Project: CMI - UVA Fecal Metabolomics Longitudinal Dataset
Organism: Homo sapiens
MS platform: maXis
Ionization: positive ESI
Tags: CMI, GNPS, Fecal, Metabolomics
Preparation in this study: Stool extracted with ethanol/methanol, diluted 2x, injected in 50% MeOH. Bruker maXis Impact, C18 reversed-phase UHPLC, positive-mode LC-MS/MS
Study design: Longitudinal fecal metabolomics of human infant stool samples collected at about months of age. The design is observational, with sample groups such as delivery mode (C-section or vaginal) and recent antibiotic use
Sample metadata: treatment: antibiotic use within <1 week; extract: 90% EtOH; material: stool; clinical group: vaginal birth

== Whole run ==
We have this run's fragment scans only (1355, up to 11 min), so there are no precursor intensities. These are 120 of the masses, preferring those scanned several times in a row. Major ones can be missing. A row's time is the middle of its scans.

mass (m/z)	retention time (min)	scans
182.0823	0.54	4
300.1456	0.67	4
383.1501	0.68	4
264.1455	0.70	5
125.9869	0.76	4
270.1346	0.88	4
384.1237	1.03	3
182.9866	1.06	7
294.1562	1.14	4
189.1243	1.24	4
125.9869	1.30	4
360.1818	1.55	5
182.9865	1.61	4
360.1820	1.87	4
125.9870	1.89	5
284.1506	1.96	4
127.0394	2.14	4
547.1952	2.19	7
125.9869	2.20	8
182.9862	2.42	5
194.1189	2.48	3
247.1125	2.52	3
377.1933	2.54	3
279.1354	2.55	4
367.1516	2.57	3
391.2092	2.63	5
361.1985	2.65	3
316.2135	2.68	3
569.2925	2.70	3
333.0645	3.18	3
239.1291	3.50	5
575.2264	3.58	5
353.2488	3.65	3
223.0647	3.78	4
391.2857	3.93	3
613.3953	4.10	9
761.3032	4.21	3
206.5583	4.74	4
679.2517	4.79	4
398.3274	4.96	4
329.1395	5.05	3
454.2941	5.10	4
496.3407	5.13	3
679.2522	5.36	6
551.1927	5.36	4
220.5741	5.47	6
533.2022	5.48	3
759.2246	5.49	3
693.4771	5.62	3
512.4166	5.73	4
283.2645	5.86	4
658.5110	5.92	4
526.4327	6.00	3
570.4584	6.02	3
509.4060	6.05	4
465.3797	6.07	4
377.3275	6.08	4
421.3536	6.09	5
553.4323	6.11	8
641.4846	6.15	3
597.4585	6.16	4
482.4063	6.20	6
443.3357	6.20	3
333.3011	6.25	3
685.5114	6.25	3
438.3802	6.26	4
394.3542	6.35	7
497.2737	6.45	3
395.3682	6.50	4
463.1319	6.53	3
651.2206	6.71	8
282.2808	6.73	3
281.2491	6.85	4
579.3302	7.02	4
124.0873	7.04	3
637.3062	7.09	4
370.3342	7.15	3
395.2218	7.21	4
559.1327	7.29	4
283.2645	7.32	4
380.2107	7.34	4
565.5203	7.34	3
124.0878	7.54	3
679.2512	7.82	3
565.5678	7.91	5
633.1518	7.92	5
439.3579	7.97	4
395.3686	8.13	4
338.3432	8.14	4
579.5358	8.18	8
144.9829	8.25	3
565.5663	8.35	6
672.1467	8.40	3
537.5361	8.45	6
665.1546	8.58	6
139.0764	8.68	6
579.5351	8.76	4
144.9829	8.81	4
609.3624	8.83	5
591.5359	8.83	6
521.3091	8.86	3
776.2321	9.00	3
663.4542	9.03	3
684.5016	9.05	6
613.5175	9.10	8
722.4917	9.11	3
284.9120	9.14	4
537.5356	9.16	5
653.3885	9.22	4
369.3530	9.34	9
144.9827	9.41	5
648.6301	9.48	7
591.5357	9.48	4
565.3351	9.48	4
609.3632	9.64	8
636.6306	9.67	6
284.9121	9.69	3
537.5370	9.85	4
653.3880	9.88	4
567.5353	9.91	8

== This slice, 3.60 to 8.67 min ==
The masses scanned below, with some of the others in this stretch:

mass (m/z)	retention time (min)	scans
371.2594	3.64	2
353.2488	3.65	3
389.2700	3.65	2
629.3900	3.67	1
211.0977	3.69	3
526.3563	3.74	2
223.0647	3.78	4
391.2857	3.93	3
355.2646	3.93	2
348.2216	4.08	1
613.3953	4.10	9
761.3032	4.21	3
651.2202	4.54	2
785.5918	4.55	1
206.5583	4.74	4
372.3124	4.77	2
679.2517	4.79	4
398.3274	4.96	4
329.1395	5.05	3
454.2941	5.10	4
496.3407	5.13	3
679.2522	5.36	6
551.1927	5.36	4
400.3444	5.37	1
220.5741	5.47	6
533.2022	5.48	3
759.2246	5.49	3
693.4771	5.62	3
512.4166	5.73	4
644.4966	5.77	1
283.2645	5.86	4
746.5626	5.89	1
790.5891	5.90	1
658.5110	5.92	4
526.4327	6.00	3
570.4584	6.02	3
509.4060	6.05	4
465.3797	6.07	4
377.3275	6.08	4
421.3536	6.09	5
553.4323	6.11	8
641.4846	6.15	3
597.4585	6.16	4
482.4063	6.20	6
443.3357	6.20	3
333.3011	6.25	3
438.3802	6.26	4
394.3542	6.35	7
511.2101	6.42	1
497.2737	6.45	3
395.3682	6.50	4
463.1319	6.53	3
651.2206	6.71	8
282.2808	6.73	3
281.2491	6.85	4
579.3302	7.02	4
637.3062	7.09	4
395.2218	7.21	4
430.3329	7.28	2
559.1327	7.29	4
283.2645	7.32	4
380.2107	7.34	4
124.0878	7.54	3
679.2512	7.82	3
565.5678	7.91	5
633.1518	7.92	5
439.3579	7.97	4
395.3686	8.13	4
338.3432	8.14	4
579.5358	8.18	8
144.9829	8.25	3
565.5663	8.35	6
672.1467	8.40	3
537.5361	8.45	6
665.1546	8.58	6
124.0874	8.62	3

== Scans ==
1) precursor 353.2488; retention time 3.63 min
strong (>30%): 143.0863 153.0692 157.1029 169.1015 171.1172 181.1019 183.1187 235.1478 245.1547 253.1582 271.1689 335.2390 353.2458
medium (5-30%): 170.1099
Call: Precursor loses H2O to 335.2390. Fragments with one fitting formula: 171.1172 C13H15+, 169.1015 C13H13+, 143.0863 C11H11+.

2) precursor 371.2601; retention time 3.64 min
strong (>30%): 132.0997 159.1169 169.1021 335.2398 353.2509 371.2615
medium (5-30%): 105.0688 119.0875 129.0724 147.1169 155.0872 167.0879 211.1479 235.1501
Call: Ion formula C24H35O3+; adduct and structure open.

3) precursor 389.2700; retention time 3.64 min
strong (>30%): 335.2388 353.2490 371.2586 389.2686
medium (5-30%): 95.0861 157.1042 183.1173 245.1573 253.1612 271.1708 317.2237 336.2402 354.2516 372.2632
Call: [M+H-2H2O]+ of 3alpha,6beta,7beta,12alpha-Tetrahydroxy-5beta-cholan-24-oic Acid (C24H40O6); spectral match. OC1CCC2(C)C(C1)C(O)C(O)C1C2CC(O)C2(C)C(C(C)CCC(=O)O)CCC12.
Fragment ions: 95.0861 = C7H11+; 183.1173 = C14H15+; 271.1708 = C18H23O2+ (C6H14O2 lost); 335.2388 = C24H31O+ (3 H2O lost); 353.2490 = C24H33O2+ (2 H2O lost); 371.2586 = C24H35O3+ (H2O lost); 389.2686 = C24H37O4+ precursor

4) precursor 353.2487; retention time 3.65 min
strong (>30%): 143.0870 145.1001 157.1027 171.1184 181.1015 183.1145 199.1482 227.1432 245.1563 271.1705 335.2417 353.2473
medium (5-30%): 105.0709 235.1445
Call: Ion formula C24H33O2+; adduct and structure open. May be an in-source fragment.
Fragment ions: 105.0709 = C8H9+; 143.0870 = C11H11+; 157.1027 = C12H13+ (C12H20O2 lost); 171.1184 = C13H15+ (C11H18O2 lost); 181.1015 = C14H13+ (C10H20O2 lost); 199.1482 = C15H19+ (C9H14O2 lost); 227.1432 = C16H19O+ (C8H14O lost); 271.1705 = C18H23O2+ (C6H10 lost); 353.2473 = C24H33O2+ precursor

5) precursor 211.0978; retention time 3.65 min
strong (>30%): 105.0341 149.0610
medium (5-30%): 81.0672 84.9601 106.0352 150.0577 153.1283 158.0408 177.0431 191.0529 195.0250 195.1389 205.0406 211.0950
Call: [M+H]+ of C11H14O4, probably 2-(2-Hydroxyethoxy)ethyl benzoate, O=C(OCCOCCO)c1ccccc1. This scan alone may not settle the call.
Structure candidates for C11H14O4 [M+H]+, most likely first: 2-(2-Hydroxyethoxy)ethyl benzoate, O=C(OCCOCCO)c1ccccc1 (0.71); none of these (0.29)
Fragment ions: 105.0341 = C7H5O+ benzoyl; 149.0610 = C9H9O2+ (C2H6O2 lost); 211.0950 = C11H15O4+ precursor

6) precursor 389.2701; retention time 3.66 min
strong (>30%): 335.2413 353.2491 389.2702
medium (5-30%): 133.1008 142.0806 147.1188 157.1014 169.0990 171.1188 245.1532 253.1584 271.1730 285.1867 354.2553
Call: Ion formula C24H37O4+; adduct and structure open.

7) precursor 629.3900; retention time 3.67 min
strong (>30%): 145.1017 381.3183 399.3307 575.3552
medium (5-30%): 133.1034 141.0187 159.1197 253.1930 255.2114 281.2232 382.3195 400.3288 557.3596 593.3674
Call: Precursor loses 2 H2O to 593.3674. Fragments with one fitting formula: 145.1017 C11H13+.

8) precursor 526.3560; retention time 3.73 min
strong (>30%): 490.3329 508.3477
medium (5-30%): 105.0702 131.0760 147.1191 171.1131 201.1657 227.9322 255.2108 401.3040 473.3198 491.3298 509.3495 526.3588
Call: Ion formula C32H48NO5+; adduct and structure open.

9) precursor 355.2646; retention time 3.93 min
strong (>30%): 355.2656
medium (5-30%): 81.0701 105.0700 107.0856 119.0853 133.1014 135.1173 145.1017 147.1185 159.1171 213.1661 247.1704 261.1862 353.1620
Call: Ion formula C24H35O2+; adduct and structure open. May be an in-source fragment.
Fragment ions: 81.0701 = C6H9+; 105.0700 = C8H9+; 107.0856 = C8H11+; 119.0853 = C9H11+; 133.1014 = C10H13+; 135.1173 = C10H15+; 145.1017 = C11H13+; 159.1171 = C12H15+ (C12H20O2 lost); 247.1704 = C16H23O2+ (C8H12 lost); 261.1862 = C17H25O2+ (C7H10 lost); 355.2656 = C24H35O2+ precursor

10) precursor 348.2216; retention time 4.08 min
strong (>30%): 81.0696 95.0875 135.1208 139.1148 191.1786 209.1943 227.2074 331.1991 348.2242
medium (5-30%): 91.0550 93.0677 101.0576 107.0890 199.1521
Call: Fragments with one fitting formula: 91.0550 C7H7+, 81.0696 C6H9+. Often a marker: 91.0550 (benzyl or tropylium); isomers are possible.

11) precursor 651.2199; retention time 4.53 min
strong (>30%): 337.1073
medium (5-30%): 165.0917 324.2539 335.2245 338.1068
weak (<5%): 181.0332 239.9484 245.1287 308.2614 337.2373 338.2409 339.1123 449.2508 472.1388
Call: Ion formula C36H36NaO10+; adduct and structure open.
Fragment ions: 165.0917 = C10H13O2+

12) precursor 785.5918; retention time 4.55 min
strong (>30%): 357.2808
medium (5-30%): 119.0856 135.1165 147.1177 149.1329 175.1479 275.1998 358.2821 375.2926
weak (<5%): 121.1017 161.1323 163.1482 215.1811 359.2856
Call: Ion formula C48H81O8+; adduct and structure open.
Fragment ions: 119.0856 = C9H11+; 121.1017 = C9H13+; 135.1165 = C10H15+; 147.1177 = C11H15+; 149.1329 = C11H17+; 161.1323 = C12H17+; 163.1482 = C12H19+; 175.1479 = C13H19+; 357.2808 = C24H37O2+; 375.2926 = C24H39O3+

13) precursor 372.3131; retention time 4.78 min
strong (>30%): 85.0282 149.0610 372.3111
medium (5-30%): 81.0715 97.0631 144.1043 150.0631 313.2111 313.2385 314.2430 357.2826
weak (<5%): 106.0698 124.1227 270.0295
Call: Best ion formula, uncertain: C21H42NO4+.
Fragment ions: 85.0282 = C4H5O2+; 149.0610 = C9H9O2+; 313.2385 = C18H33O4+ (C3H9N lost); 372.3111 = C21H42NO4+ precursor

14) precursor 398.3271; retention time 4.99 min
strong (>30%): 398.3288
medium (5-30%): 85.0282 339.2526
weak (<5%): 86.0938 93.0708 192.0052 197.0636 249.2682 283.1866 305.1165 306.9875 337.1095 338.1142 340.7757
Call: Ion formula C23H44NO4+; adduct and structure open. Likely class: Fatty Acyls.
Fragment ions: 85.0282 = C4H5O2+; 93.0708 = C7H9+; 398.3288 = C23H44NO4+ precursor

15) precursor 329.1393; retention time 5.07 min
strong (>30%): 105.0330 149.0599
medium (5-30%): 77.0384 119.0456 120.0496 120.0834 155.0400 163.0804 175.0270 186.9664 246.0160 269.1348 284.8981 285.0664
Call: Ion formula C19H21O5+; adduct and structure open. May be an in-source fragment.
Fragment ions: 77.0384 = C6H5+; 105.0330 = C7H5O+; 149.0599 = C9H9O2+ (C10H12O3 lost)

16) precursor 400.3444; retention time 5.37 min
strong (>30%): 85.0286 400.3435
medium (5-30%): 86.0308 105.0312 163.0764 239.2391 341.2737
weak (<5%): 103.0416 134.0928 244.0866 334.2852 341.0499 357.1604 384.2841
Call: Ion formula C23H46NO4+; adduct and structure open.
Fragment ions: 85.0286 = C4H5O2+; 163.0764 = C10H11O2+; 239.2391 = C16H31O+ (C7H15NO3 lost); 400.3435 = C23H46NO4+ precursor

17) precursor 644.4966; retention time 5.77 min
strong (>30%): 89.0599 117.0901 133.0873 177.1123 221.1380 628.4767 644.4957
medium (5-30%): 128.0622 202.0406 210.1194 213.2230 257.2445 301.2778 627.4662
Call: Ion formula C32H70NO11+; adduct and structure open.

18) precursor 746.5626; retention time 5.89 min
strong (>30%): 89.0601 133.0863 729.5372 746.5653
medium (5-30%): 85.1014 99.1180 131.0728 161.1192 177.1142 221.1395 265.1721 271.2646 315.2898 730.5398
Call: Ion C37H80NO13+, likely [M+NH4]+ of C37H76O13; structure open. Likely class: Organooxygen compounds.
Structure candidates for C37H76O13 [M+NH4]+, most likely first: CCCCCCCCCCCCCOCCOCCOCCOCCOCCOCCOCCOCCOCCOCCOCCOCCO (0.34); CC(C)CCCCCCCCCCOCCOCCOCCOCCOCCOCCOCCOCCOCCOCCOCCOCCO (0.06); none of these (0.60)
Fragment ions: 85.1014 = C6H13+; 89.0601 = C4H9O2+; 99.1180 = C7H15+; 133.0863 = C6H13O3+; 221.1395 = C10H21O5+; 271.2646 = C17H35O2+; 315.2898 = C19H39O3+; 729.5372 = C37H77O13+ (NH3 lost); 746.5653 = C37H80NO13+ precursor

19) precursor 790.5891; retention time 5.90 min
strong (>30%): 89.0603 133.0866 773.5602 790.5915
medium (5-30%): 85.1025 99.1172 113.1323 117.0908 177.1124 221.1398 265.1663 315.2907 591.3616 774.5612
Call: Ion formula C39H84NO14+; adduct and structure open.
Fragment ions: 85.1025 = C6H13+; 89.0603 = C4H9O2+; 99.1172 = C7H15+; 113.1323 = C8H17+; 117.0908 = C6H13O2+; 133.0866 = C6H13O3+; 177.1124 = C8H17O4+; 221.1398 = C10H21O5+; 265.1663 = C12H25O6+; 315.2907 = C19H39O3+; 591.3616 = C26H55O14+ (C13H29N lost); 790.5915 = C39H84NO14+ precursor

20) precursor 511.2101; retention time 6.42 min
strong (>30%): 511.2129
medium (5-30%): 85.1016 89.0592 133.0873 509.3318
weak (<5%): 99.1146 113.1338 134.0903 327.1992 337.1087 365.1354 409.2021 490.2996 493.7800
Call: Best ion formula, uncertain: C30H32NaO6+. Another ion of the same compound would help confirm this.
Fragment ions: 85.1016 = C6H13+; 113.1338 = C8H17+; 337.1087 = C20H17O5+ (C10H15NaO lost); 511.2129 = C30H32NaO6+ precursor

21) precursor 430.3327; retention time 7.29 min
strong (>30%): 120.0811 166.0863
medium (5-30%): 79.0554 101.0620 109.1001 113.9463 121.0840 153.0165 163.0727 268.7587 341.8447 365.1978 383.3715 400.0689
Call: Ion formula C27H44NO3+; adduct and structure open.
Fragment ions: 79.0554 = C6H7+; 120.0811 = C8H10N+; 166.0863 = C9H12NO2+

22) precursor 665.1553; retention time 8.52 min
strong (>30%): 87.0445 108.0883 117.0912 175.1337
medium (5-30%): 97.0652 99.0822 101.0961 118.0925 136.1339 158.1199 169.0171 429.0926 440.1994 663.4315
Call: Fragments with one fitting formula: 97.0652 C6H9O+, 87.0445 C4H7O2+.

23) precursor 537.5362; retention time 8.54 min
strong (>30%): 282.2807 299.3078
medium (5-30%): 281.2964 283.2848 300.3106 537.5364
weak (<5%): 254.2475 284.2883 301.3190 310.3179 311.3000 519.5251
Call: Tentatively N-[2-(hexadecanoylamino)ethyl]hexadecanamide, CCCCCCCCCCCCCCCC(=O)NCCNC(=O)CCCCCCCCCCCCCCC or a related isomer (C34H68N2O2, [M+H]+). Likely class: Fatty Acyls.
Fragment ions: 281.2964 = C18H37N2+; 282.2807 = C18H36NO+; 299.3078 = C18H39N2O+; 537.5364 = C34H69N2O2+ precursor

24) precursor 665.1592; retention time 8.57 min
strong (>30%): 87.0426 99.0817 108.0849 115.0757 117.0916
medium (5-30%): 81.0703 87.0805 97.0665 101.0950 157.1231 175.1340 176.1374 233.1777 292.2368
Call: Fragments with one fitting formula: 157.1231 C9H17O2+, 117.0916 C6H13O2+, 81.0703 C6H9+.

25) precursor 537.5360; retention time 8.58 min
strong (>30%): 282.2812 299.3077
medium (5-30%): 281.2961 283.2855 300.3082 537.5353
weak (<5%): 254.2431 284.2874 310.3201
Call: Tentatively N-[2-(hexadecanoylamino)ethyl]hexadecanamide, CCCCCCCCCCCCCCCC(=O)NCCNC(=O)CCCCCCCCCCCCCCC or a related isomer (C34H68N2O2, [M+H]+).
Fragment ions: 281.2961 = C18H37N2+; 282.2812 = C18H36NO+; 299.3077 = C18H39N2O+; 537.5353 = C34H69N2O2+ precursor

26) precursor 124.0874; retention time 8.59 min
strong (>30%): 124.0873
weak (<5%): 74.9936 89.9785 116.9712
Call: Ion C6H10N3+, likely [M+H]+ of C6H9N3; structure open.

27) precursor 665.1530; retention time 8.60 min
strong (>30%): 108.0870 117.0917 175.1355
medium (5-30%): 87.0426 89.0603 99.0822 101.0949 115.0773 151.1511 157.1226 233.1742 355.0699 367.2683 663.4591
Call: Fragments with one fitting formula: 117.0917 C6H13O2+, 89.0603 C4H9O2+.

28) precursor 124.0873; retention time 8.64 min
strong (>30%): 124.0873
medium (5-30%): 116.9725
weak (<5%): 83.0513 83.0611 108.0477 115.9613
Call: Best ion formula, uncertain: C6H10N3+.

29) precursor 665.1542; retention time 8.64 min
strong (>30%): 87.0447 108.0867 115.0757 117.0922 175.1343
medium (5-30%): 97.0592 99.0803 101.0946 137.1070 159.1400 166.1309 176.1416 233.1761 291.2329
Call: Fragments with one fitting formula: 117.0922 C6H13O2+, 87.0447 C4H7O2+.

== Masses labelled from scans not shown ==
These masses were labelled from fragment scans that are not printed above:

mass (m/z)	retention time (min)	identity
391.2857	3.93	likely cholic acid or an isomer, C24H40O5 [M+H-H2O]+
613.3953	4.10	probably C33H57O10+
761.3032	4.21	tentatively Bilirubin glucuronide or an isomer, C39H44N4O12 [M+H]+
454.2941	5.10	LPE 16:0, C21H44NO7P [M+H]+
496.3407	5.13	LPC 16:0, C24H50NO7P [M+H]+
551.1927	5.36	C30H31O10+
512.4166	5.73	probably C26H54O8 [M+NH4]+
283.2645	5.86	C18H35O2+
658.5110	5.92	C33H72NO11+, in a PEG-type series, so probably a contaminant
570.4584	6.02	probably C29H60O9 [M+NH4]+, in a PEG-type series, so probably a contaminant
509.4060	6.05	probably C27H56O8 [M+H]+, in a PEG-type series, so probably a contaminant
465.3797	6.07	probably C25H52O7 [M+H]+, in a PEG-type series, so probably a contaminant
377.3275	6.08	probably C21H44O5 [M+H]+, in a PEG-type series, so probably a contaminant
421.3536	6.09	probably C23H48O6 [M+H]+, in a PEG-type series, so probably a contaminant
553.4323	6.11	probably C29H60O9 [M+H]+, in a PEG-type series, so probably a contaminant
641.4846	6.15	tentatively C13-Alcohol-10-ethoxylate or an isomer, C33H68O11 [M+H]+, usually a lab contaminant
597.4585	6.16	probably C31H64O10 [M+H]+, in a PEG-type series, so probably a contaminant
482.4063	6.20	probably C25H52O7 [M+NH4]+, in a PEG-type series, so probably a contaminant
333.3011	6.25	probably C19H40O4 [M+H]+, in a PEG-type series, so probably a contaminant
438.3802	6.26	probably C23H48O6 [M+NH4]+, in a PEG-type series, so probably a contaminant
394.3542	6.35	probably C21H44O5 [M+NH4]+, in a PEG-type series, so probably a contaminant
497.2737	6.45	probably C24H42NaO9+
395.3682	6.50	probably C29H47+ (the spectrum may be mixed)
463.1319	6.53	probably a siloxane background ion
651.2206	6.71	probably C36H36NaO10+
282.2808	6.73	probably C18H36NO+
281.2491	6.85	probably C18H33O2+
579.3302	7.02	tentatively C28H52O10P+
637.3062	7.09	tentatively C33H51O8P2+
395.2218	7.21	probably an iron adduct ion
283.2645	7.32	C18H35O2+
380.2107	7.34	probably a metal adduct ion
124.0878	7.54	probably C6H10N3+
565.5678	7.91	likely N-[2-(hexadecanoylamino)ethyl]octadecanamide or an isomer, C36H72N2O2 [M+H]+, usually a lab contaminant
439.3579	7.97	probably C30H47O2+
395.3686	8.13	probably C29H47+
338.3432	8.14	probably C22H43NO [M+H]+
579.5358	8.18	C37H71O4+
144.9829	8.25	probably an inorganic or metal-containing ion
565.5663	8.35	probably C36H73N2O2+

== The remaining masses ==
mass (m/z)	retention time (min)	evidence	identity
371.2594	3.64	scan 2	probably C24H35O3+
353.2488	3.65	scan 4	C24H33O2+
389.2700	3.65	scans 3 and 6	putatively 3alpha,6beta,7beta,12alpha-Tetrahydroxy-5beta-cholan-24-oic Acid, C24H40O6 [M+H-2H2O]+
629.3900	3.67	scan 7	not assigned
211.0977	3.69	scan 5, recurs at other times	likely 2-(2-Hydroxyethoxy)ethyl benzoate, C11H14O4 [M+H]+, usually a lab contaminant (perhaps background, or a peak's tail)
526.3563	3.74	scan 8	probably C32H48NO5+
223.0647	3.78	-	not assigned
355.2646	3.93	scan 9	C24H35O2+
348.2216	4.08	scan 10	not assigned
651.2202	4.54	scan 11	C36H36NaO10+
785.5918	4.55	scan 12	C48H81O8+
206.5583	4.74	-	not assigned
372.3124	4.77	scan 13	tentatively C21H42NO4+
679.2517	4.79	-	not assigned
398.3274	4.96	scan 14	C23H44NO4+
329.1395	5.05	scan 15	C19H21O5+
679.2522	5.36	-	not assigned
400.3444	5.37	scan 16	C23H46NO4+
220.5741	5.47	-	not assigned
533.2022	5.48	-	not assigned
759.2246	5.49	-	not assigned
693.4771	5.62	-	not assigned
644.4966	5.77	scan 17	probably C32H70NO11+
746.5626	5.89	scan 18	probably C37H76O13 [M+NH4]+, in a PEG-type series, so probably a contaminant
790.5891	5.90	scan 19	C39H84NO14+, in a PEG-type series, so probably a contaminant
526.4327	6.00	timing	probably [M+NH4]+ of the molecule that gives 509.4060 (C27H56O8), in a PEG-type series, so probably a contaminant
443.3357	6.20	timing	probably [M+Na]+ of the molecule that gives 438.3802 (C23H48O6), in a PEG-type series, so probably a contaminant
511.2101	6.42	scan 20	tentatively C30H32NaO6+
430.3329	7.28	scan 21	C27H44NO3+
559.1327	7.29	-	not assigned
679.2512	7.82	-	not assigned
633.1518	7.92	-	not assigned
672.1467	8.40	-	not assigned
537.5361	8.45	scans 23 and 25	tentatively N-[2-(hexadecanoylamino)ethyl]hexadecanamide or an isomer, C34H68N2O2 [M+H]+, usually a lab contaminant
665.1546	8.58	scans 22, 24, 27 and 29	not assigned
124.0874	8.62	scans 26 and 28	probably C6H9N3 [M+H]+

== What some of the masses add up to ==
- At 6.05 min, 2 masses probably come from one molecule, C27H56O8, in a PEG-type series, so probably a contaminant: 509.4060 [M+H]+ and 526.4327 [M+NH4]+.
- At 6.26 min, 2 masses probably come from one molecule, C23H48O6, in a PEG-type series, so probably a contaminant: 438.3802 [M+NH4]+ and 443.3357 [M+Na]+.